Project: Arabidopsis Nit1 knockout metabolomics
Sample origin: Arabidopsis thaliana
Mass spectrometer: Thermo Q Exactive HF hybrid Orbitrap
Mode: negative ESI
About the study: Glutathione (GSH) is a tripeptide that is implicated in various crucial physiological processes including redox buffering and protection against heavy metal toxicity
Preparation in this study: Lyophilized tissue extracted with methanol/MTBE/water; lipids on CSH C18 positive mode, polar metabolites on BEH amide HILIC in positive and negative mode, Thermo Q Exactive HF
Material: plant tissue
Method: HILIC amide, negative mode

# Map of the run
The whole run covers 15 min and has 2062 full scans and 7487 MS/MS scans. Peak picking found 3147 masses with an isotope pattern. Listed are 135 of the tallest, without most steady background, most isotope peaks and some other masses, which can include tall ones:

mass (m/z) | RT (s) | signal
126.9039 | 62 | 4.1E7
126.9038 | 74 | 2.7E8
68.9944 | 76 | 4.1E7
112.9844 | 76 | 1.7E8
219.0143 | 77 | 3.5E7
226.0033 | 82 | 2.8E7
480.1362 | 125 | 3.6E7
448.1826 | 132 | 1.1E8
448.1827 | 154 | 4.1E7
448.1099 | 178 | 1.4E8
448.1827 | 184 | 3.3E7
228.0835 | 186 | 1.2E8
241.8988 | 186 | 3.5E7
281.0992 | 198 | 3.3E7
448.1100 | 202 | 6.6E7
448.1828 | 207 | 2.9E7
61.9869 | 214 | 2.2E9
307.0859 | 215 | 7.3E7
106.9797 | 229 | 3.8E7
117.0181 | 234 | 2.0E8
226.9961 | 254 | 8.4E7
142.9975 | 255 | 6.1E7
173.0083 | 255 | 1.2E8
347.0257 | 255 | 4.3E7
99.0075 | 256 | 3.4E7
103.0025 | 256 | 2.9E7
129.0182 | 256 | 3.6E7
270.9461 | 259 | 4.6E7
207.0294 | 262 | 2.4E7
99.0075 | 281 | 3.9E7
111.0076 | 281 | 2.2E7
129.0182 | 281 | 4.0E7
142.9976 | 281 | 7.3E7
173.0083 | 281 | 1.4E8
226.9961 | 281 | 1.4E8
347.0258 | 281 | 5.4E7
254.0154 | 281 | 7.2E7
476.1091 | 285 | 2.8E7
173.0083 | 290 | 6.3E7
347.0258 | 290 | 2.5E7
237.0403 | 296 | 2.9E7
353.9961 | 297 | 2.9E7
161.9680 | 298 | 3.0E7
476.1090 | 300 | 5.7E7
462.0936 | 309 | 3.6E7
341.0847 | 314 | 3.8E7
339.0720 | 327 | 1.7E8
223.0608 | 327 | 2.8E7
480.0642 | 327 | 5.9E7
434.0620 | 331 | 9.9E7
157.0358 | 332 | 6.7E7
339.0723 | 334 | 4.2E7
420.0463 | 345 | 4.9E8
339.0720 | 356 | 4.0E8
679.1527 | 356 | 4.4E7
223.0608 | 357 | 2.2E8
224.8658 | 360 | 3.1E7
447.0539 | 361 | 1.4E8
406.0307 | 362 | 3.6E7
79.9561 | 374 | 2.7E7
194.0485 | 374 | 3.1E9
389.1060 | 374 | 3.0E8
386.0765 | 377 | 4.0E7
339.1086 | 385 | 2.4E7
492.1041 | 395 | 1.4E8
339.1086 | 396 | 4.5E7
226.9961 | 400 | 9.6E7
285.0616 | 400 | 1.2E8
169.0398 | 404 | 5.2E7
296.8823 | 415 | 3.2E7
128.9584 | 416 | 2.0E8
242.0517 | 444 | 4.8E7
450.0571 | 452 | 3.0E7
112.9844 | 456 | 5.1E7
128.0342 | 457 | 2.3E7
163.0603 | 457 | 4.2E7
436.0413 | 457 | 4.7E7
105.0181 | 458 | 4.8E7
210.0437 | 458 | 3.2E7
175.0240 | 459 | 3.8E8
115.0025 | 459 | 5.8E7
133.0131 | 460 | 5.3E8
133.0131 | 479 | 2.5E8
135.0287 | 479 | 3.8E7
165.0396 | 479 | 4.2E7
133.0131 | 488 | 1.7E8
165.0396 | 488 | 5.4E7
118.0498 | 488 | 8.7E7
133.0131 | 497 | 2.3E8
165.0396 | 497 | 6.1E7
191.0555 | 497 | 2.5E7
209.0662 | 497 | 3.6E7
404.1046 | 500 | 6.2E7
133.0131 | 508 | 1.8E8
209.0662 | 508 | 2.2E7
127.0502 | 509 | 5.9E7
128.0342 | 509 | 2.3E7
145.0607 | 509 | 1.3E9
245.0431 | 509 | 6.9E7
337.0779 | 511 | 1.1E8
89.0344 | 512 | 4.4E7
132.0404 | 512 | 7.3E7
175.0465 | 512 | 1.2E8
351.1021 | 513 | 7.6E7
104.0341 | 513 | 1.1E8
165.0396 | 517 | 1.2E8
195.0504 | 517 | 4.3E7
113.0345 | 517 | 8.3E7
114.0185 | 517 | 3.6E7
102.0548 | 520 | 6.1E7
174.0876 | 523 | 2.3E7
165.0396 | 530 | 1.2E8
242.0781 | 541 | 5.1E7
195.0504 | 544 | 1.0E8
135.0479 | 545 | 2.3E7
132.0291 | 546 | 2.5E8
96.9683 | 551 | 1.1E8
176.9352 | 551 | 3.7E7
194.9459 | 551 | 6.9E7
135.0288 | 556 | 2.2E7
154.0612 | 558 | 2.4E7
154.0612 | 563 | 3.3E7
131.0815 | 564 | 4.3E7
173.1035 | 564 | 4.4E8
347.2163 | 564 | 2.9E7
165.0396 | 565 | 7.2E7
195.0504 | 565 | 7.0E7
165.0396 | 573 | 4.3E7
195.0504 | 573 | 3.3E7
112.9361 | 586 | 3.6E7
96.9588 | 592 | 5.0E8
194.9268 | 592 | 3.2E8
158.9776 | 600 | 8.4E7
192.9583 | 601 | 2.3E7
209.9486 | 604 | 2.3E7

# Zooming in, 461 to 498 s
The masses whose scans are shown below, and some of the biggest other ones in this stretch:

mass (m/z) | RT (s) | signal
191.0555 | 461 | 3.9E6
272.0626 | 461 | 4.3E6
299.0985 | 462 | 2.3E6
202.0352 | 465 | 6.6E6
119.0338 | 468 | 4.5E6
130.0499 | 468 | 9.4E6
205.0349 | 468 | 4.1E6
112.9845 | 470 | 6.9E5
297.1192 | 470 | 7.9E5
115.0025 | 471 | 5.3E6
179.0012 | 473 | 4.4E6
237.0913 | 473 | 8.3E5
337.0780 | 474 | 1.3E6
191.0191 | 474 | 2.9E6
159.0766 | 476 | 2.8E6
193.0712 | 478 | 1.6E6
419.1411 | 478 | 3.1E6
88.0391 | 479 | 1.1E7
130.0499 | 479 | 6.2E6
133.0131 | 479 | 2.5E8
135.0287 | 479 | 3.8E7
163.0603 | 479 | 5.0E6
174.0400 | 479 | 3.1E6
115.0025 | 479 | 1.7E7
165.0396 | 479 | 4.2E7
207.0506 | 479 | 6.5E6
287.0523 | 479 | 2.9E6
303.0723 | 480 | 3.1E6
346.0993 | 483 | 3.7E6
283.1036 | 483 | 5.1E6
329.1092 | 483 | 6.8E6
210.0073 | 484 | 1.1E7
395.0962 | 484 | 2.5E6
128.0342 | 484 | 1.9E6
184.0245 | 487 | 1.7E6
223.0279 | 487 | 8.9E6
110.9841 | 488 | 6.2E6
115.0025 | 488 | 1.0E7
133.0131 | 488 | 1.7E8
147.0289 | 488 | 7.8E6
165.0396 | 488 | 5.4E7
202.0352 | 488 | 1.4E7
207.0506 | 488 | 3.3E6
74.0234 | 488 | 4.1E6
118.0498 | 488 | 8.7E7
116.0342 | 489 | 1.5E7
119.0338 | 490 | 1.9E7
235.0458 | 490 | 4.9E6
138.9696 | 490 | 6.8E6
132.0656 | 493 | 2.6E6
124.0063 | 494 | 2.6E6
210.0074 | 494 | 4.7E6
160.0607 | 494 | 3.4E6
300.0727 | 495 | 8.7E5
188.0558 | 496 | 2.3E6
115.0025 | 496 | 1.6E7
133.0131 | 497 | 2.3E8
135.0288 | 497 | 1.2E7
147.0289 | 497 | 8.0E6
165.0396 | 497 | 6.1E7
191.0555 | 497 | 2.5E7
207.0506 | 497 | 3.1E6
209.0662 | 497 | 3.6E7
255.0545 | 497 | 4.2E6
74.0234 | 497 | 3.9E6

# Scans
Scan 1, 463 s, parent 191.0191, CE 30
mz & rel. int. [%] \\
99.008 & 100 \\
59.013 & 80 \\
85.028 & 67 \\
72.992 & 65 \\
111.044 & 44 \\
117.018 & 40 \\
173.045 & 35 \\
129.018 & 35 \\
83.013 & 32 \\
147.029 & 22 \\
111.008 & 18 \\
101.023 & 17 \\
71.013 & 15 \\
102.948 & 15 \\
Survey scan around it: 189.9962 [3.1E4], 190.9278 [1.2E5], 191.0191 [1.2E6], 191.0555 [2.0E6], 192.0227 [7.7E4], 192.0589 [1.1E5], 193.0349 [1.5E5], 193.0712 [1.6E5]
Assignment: Ion formula probably C6H7O7-. Confidence 0.69. The spectrum may be mixed.

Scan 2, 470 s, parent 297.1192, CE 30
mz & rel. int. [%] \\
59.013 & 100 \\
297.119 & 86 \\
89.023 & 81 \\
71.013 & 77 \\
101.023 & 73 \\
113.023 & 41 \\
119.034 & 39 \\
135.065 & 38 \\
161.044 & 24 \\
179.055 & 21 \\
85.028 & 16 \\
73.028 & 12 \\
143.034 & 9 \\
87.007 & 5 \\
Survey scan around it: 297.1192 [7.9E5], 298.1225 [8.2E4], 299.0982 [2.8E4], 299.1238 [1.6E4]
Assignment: Tentative formulas, best first: C11H21O9-, score 0.90. Neutral losses: C6H10O5 to 135.065. Small ions: 113.023 C5H5O3-, 101.023 C4H5O3-, 89.023 C3H5O3-, 71.013 C3H3O2-, 59.013 C2H3O2-. Possible markers: 113.023 (hexuronic acid or hexose fragment), 89.023 (lactate).

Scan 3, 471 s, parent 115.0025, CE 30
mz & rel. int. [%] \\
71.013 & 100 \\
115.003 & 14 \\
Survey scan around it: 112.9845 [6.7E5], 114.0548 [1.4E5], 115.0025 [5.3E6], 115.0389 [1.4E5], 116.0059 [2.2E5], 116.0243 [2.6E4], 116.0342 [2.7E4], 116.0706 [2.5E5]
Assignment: C4H3O4-; most likely C4H4O4 as [M-H]-. No structure assigned. A better scan would help confirm this. Confidence 0.71.
Chance of each structure for C4H4O4 [M-H]-: Fumaric acid, O=C(O)C=CC(=O)O 32%; 2-oxooxetane-3-carboxylic acid, O=C(O)C1COC1=O 5%; 3-hydroxy-4-oxobut-2-enoic acid, O=CC(O)=CC(=O)O 3%; none of these 60%

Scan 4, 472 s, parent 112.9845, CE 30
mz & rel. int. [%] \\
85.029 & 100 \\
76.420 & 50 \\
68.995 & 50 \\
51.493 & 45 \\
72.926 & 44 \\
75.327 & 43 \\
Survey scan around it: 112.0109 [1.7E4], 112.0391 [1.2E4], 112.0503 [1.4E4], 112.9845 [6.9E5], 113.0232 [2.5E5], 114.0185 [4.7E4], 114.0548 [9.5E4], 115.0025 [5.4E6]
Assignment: Ion formula C2F3O2-; adduct and structure open. A better scan would help confirm this. Much of the strong signal is not assigned to this ion.

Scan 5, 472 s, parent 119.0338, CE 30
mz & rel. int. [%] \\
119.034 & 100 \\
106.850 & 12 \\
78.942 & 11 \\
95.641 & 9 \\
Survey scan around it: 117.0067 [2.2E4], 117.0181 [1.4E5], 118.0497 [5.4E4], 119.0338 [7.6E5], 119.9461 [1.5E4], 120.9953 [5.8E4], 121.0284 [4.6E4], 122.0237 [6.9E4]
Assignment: Ion formula C4H7O4-; adduct and structure open. A better scan would help confirm this.

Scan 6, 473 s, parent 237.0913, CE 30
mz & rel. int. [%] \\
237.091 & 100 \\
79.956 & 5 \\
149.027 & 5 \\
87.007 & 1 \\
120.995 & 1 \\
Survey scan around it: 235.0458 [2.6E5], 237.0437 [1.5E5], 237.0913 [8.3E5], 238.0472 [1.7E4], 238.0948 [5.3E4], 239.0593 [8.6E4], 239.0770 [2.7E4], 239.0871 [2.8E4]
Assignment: [M-H]- of C8H18N2O4S; a weak lead is 4-(2-Hydroxyethyl)-1-piperazineethanesulfonic acid, O=S(=O)(O)CCN1CCN(CCO)CC1 or something close to it. Confidence 0.59.
Chance of each structure for C8H18N2O4S [M-H]-: 4-(2-Hydroxyethyl)-1-piperazineethanesulfonic acid, O=S(=O)(O)CCN1CCN(CCO)CC1 42%; none of these 58%

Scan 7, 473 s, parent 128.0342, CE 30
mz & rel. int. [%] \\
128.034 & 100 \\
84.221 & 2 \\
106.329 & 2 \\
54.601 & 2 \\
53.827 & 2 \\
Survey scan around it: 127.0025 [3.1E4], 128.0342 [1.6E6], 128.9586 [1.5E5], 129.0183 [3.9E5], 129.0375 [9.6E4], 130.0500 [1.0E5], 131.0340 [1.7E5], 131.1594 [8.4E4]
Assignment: Ion formula probably C5H6NO3-. A better scan would help confirm this.

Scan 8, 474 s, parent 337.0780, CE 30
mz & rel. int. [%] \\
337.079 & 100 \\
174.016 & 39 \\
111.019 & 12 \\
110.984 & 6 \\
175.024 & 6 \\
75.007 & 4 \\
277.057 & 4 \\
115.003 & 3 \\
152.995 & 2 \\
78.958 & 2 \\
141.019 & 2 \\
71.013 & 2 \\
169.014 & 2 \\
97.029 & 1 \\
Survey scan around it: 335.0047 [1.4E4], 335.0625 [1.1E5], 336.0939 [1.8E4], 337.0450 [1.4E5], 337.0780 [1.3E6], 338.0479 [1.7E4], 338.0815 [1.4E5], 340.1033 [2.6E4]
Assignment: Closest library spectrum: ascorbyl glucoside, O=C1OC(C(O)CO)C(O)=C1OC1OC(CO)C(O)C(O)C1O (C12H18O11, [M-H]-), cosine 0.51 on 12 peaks; too weak to name it. Tentative formulas, best first: C11H18N2O8P-, score 0.17. Neutral losses: C6H10O5 to 175.024. Small ions: 115.003 C4H3O4-, 75.007 C2H3O3-.

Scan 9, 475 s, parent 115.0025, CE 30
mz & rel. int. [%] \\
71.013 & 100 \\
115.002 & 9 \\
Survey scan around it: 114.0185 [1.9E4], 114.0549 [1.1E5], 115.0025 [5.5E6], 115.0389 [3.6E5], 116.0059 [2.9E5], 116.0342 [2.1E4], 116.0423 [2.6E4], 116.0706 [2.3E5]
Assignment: C4H3O4-; most likely C4H4O4 as [M-H]-. No structure assigned. A better scan would help confirm this. Confidence 0.71.
Chance of each structure for C4H4O4 [M-H]-: Fumaric acid, O=C(O)C=CC(=O)O 32%; 2-oxooxetane-3-carboxylic acid, O=C(O)C1COC1=O 5%; 3-hydroxy-4-oxobut-2-enoic acid, O=CC(O)=CC(=O)O 3%; none of these 60%

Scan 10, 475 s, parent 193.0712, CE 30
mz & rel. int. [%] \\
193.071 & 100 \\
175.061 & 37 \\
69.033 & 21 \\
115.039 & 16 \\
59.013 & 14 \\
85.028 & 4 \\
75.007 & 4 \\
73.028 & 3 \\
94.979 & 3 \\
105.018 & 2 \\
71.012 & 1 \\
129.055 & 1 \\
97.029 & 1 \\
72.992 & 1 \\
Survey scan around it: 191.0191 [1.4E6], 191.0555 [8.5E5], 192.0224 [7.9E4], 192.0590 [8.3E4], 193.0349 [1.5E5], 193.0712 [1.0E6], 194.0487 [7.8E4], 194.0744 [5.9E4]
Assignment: Ion formula probably C7H13O6-. Confidence 0.70.
Chance of each structure for C7H14O6 [M-H]-: 2,4,6,7-tetrahydroxyheptanoic acid, O=C(O)C(O)CC(O)CC(O)CO 28%; 3,5,6,7-tetrahydroxyheptanoic acid, O=C(O)CC(O)CC(O)C(O)CO 9%; 4,5,6,7-tetrahydroxyheptanoic acid, O=C(O)CCC(O)C(O)C(O)CO 8%; 2,5,6,7-tetrahydroxyheptanoic acid, O=C(O)C(O)CCC(O)C(O)CO 6%; 2,3,4,6-tetrahydroxy-5-methylhexanoic acid, CC(CO)C(O)C(O)C(O)C(=O)O 3%; none of these 46%

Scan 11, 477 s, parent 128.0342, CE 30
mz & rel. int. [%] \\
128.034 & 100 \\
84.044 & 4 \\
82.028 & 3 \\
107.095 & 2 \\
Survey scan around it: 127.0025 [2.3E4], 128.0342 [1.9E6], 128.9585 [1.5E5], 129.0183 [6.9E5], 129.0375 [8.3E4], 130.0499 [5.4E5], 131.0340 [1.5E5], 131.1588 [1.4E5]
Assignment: Ion formula probably C5H6NO3-. Confidence 0.89.

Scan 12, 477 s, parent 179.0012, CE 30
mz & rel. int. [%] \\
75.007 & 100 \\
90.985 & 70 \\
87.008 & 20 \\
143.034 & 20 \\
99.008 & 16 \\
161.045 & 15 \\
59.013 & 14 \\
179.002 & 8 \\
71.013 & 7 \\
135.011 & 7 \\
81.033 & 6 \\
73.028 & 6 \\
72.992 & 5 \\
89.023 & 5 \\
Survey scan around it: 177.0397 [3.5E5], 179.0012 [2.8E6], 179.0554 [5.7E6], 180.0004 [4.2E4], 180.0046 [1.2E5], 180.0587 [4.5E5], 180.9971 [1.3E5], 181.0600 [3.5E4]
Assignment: Tentative formulas, best first: C5H7O5S-, score 0.90. If right, neutral C5H8O5S, [M-H]-. Small ions: 99.008 C4H3O3-, 87.008 C3H3O3-, 75.007 C2H3O3-, 71.013 C3H3O2-, 59.013 C2H3O2-. The spectrum may be mixed.

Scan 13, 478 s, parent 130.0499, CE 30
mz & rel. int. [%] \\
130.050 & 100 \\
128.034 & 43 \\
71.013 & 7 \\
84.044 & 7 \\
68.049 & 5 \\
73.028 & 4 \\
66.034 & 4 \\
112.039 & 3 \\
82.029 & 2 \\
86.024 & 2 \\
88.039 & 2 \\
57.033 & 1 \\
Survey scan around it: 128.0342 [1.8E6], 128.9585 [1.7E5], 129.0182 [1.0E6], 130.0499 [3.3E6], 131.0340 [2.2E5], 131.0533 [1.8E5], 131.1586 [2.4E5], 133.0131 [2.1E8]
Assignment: [M-H]- of 4-hydroxyproline (C5H9NO3); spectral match. C1(C(=O)O)CC(O)CN1

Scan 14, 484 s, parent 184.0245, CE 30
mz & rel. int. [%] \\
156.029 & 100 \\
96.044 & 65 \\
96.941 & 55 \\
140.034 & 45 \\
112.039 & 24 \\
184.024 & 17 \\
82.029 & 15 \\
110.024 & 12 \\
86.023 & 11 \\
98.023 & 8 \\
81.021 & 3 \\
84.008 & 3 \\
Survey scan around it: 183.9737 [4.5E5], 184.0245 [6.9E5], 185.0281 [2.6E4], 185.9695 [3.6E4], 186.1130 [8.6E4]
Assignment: Ion formula C7H6NO5-; adduct and structure open. Confidence 0.99.

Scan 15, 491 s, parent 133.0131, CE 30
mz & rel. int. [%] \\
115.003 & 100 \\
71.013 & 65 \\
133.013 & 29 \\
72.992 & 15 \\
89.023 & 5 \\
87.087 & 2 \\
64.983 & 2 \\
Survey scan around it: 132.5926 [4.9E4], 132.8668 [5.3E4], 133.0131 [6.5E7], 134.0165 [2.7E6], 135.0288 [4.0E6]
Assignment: Ion formula C4H5O5-; adduct and structure open. Confidence 1.00.

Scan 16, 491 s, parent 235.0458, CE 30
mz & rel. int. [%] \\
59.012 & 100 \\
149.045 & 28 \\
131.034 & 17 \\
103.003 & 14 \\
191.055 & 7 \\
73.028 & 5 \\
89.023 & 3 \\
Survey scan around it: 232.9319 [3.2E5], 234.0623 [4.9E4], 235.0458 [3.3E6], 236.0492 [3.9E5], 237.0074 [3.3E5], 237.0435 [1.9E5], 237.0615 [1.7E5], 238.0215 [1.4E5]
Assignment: C8H11O8-; most likely C8H12O8 as [M-H]-. No structure assigned. Confidence 0.90.

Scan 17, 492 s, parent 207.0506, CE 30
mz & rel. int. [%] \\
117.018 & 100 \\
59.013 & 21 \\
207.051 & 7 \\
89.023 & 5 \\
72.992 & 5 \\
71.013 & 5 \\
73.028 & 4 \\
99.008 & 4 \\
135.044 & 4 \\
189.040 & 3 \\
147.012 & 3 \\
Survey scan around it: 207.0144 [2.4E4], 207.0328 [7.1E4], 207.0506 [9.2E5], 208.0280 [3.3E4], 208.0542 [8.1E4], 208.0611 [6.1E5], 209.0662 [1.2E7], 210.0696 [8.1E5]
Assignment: Ion formula C7H11O7-; adduct and structure open. Confidence 1.00.

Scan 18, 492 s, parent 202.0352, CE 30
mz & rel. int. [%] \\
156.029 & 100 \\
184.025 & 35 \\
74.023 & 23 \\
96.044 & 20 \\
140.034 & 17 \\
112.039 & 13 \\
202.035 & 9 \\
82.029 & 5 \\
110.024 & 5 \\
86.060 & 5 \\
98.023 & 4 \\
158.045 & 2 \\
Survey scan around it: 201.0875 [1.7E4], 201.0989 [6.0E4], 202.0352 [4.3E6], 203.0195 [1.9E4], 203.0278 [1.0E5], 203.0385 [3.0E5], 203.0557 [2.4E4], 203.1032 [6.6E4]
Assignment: Ion formula C7H8NO6-; adduct and structure open. Confidence 1.00.

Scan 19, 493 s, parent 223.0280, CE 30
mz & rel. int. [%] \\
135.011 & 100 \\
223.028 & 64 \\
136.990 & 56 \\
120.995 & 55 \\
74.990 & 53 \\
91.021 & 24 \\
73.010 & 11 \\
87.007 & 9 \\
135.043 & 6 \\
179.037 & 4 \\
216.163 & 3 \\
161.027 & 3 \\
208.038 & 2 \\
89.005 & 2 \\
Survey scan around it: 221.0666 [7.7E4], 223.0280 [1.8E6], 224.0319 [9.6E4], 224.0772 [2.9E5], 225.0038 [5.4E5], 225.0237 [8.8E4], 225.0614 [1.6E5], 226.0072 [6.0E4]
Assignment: C7H11O6S-; most likely C7H12O6S as [M-H]-. No structure assigned. Confidence 1.00.
Chance of each structure for C7H12O6S [M-H]-: O=C(O)C(O)CCSCC(O)C(=O)O (in silico) 16%; CC(O)(CSCC(O)C(=O)O)C(=O)O (in silico) 3%; none of these 81%

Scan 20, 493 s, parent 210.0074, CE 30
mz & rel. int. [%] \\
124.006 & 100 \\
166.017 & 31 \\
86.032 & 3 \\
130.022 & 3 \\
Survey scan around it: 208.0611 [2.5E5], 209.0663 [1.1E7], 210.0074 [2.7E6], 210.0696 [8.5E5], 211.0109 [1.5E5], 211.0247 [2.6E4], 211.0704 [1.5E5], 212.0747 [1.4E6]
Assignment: C5H8NO6S-; most likely C5H9NO6S as [M-H]-. No structure assigned. Confidence 0.98.
Chance of each structure for C5H9NO6S [M-H]-: O=C(O)CC(=O)NCCS(=O)(=O)O (in silico) 23%; none of these 77%

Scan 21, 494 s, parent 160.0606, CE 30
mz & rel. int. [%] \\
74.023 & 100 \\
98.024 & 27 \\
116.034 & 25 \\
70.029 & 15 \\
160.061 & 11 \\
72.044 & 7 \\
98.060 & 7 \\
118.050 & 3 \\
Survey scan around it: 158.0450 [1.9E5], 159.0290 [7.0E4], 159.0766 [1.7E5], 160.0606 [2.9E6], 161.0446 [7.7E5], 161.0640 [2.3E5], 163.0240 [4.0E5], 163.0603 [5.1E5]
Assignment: [M-H]- of C6H11NO4; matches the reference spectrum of CC(O)=NC(C(=O)O)C(C)O.

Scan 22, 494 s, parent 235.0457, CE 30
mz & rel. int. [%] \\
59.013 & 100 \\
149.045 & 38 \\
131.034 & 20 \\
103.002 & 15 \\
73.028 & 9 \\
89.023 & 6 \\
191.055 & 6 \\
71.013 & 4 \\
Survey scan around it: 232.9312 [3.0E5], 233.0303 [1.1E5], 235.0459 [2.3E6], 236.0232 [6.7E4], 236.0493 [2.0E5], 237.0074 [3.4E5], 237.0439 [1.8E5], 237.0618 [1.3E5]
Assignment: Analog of 4-[(E)-3-(3,4-dihydroxyphenyl)prop-2-enoyl]oxy-2,3-dihydroxy-2-methylbutanoic acid (CC(O)(C(=O)O)C(O)COC(=O)C=Cc1ccc(O)c(O)c1); mass difference -76.0313, -C6H4. Ion C8H11O8-, neutral C8H12O8. The formula is firmer than the structure.

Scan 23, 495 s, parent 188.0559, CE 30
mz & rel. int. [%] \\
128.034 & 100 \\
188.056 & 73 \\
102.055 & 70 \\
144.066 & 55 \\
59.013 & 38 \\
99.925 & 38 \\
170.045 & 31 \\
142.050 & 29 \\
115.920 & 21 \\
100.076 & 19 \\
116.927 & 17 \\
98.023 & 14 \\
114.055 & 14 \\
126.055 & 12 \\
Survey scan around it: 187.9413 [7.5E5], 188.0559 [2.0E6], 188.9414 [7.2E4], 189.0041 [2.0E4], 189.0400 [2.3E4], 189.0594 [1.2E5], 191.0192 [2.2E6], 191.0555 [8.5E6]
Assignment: Level 3: C7H11NO5 | [M-H]- | N-acetyl-dl-glutamic acid or isomer | CC(O)=NC(CCC(=O)O)C(=O)O

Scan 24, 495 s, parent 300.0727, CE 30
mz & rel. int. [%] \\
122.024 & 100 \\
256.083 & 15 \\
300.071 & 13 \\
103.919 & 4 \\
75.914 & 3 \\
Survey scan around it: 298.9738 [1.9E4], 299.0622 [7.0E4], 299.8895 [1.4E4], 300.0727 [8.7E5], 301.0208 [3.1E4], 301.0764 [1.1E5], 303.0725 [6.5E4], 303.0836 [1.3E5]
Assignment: Ion formula C12H14NO8-; adduct and structure open. Confidence 0.97.

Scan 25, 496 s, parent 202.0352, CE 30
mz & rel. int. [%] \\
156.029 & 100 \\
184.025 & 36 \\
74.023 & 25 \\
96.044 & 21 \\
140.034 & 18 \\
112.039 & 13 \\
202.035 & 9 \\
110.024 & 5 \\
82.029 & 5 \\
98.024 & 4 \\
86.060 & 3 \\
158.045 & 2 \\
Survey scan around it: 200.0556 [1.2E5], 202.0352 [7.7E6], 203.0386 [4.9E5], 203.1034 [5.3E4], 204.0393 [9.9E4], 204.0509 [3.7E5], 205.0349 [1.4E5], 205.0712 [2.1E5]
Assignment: Ion formula C7H8NO6-; adduct and structure open. Confidence 1.00.

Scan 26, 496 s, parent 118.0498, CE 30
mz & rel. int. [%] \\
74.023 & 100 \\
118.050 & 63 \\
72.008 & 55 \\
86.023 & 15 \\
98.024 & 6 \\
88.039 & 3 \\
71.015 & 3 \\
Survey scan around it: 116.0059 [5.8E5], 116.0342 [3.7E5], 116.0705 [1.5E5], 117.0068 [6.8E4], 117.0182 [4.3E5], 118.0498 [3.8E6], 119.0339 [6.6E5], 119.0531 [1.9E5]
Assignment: C4H8NO3-; most likely C4H9NO3 as [M-H]-. No structure assigned. Confidence 0.90.
Chance of each structure for C4H9NO3 [M-H]-: threonine, CC(O)C(N)C(=O)O 25%; 2,3-dihydroxybutanamide, CC(O)C(O)C(N)=O 16%; O-methylserine, COCC(N)C(=O)O 9%; none of these 50%

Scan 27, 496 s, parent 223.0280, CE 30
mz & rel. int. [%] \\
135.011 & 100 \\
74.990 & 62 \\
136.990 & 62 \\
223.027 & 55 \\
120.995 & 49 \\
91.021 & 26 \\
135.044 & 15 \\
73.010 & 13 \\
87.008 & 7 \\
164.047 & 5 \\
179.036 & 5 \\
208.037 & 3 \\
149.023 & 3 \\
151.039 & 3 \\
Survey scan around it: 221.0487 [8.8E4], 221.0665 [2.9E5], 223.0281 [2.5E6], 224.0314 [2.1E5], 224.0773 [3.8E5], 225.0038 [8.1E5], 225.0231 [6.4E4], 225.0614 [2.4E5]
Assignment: C7H11O6S-; most likely C7H12O6S as [M-H]-. No structure assigned. Confidence 1.00.
Chance of each structure for C7H12O6S [M-H]-: O=C(O)C(O)CCSCC(O)C(=O)O (in silico) 16%; CC(O)(CSCC(O)C(=O)O)C(=O)O (in silico) 3%; none of these 81%

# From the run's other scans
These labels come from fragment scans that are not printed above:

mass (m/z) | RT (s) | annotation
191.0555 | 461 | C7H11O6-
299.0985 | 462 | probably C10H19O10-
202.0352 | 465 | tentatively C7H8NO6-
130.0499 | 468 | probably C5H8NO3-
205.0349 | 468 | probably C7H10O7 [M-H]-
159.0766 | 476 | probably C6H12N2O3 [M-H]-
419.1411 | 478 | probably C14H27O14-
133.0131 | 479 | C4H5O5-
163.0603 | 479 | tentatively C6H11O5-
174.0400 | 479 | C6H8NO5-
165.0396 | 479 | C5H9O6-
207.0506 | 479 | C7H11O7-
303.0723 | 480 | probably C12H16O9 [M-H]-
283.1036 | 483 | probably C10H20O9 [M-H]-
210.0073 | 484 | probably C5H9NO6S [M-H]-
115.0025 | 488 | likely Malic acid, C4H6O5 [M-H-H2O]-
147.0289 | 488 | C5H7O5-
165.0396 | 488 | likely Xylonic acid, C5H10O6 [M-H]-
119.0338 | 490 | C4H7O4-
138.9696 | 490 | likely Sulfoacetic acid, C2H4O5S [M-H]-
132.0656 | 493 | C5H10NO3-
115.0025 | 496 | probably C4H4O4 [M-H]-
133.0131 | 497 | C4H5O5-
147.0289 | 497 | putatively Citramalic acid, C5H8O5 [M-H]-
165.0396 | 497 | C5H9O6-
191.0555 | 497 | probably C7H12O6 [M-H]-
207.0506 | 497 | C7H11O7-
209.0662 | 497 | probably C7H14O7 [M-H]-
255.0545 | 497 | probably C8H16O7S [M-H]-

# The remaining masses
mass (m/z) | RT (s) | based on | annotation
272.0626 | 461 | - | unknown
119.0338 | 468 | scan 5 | probably C4H7O4-
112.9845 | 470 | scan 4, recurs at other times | probably C2F3O2- (the spectrum may be mixed) (perhaps background, or a peak's tail)
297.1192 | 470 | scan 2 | unknown
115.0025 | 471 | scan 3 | probably C4H4O4 [M-H]-
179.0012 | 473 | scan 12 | unknown
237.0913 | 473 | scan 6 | tentatively 4-(2-Hydroxyethyl)-1-piperazineethanesulfonic acid or an isomer, C8H18N2O4S [M-H]-, usually a lab contaminant
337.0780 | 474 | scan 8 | unknown
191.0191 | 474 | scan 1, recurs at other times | tentatively C6H7O7- (the spectrum may be mixed) (perhaps background, or a peak's tail)
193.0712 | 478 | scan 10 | tentatively C7H13O6-
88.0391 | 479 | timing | probably an in-source fragment of the molecule that gives 130.0499 (putatively 4-hydroxyproline)
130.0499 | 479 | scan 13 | putatively 4-hydroxyproline, C5H9NO3 [M-H]-
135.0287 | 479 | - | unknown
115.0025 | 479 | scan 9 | probably C4H4O4 [M-H]-
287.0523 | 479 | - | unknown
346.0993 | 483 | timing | probably [M+NO3]- of the molecule that gives 283.1036 (C10H20O9)
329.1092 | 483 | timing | probably [M+HCOO]- of the molecule that gives 283.1036 (C10H20O9)
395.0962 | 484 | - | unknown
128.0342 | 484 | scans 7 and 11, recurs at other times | tentatively C5H6NO3- (perhaps background, or a peak's tail)
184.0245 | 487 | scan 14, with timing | C7H6NO5-, probably an in-source fragment of the molecule that gives 202.0352 (C7H8NO6-)
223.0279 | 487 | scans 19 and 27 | probably C7H12O6S [M-H]-
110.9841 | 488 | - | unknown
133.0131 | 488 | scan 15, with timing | probably [M-H]- of the molecule that gives 115.0025 (likely Malic acid)
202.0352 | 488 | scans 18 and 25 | C7H8NO6-
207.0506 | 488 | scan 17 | C7H11O7-
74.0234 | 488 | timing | probably an in-source fragment of the molecule that gives 118.0498 (C4H9NO3)
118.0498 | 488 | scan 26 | probably C4H9NO3 [M-H]-
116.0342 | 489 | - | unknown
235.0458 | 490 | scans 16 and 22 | probably C8H12O8 [M-H]-
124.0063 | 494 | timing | probably an in-source fragment of the molecule that gives 210.0074 (C5H9NO6S)
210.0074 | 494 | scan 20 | probably C5H9NO6S [M-H]-
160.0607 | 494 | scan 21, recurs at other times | putatively CC(O)=NC(C(=O)O)C(C)O, C6H11NO4 [M-H]- (perhaps background, or a peak's tail)
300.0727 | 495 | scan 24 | C12H14NO8-
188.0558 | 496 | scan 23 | tentatively N-acetyl-dl-glutamic acid or an isomer, C7H11NO5 [M-H]-
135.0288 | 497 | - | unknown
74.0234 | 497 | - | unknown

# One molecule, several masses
- At 479 s, 2 masses probably come from one molecule, putatively 4-hydroxyproline (C5H9NO3): 130.0499 [M-H]- and 88.0391 fragment.
- At 483 s, 3 masses probably come from one molecule, C10H20O9: 283.1036 [M-H]-, 329.1092 [M+HCOO]- and 346.0993 [M+NO3]-.
- At 488 s, 2 masses probably come from one molecule, likely Malic acid (C4H6O5): 115.0025 [M-H-H2O]- and 133.0131 [M-H]-.
- At 488 s, 2 masses probably come from one molecule, C4H9NO3: 118.0498 [M-H]- and 74.0234 fragment.
- At 494 s, 2 masses probably come from one molecule, C5H9NO6S: 210.0074 [M-H]- and 124.0063 fragment.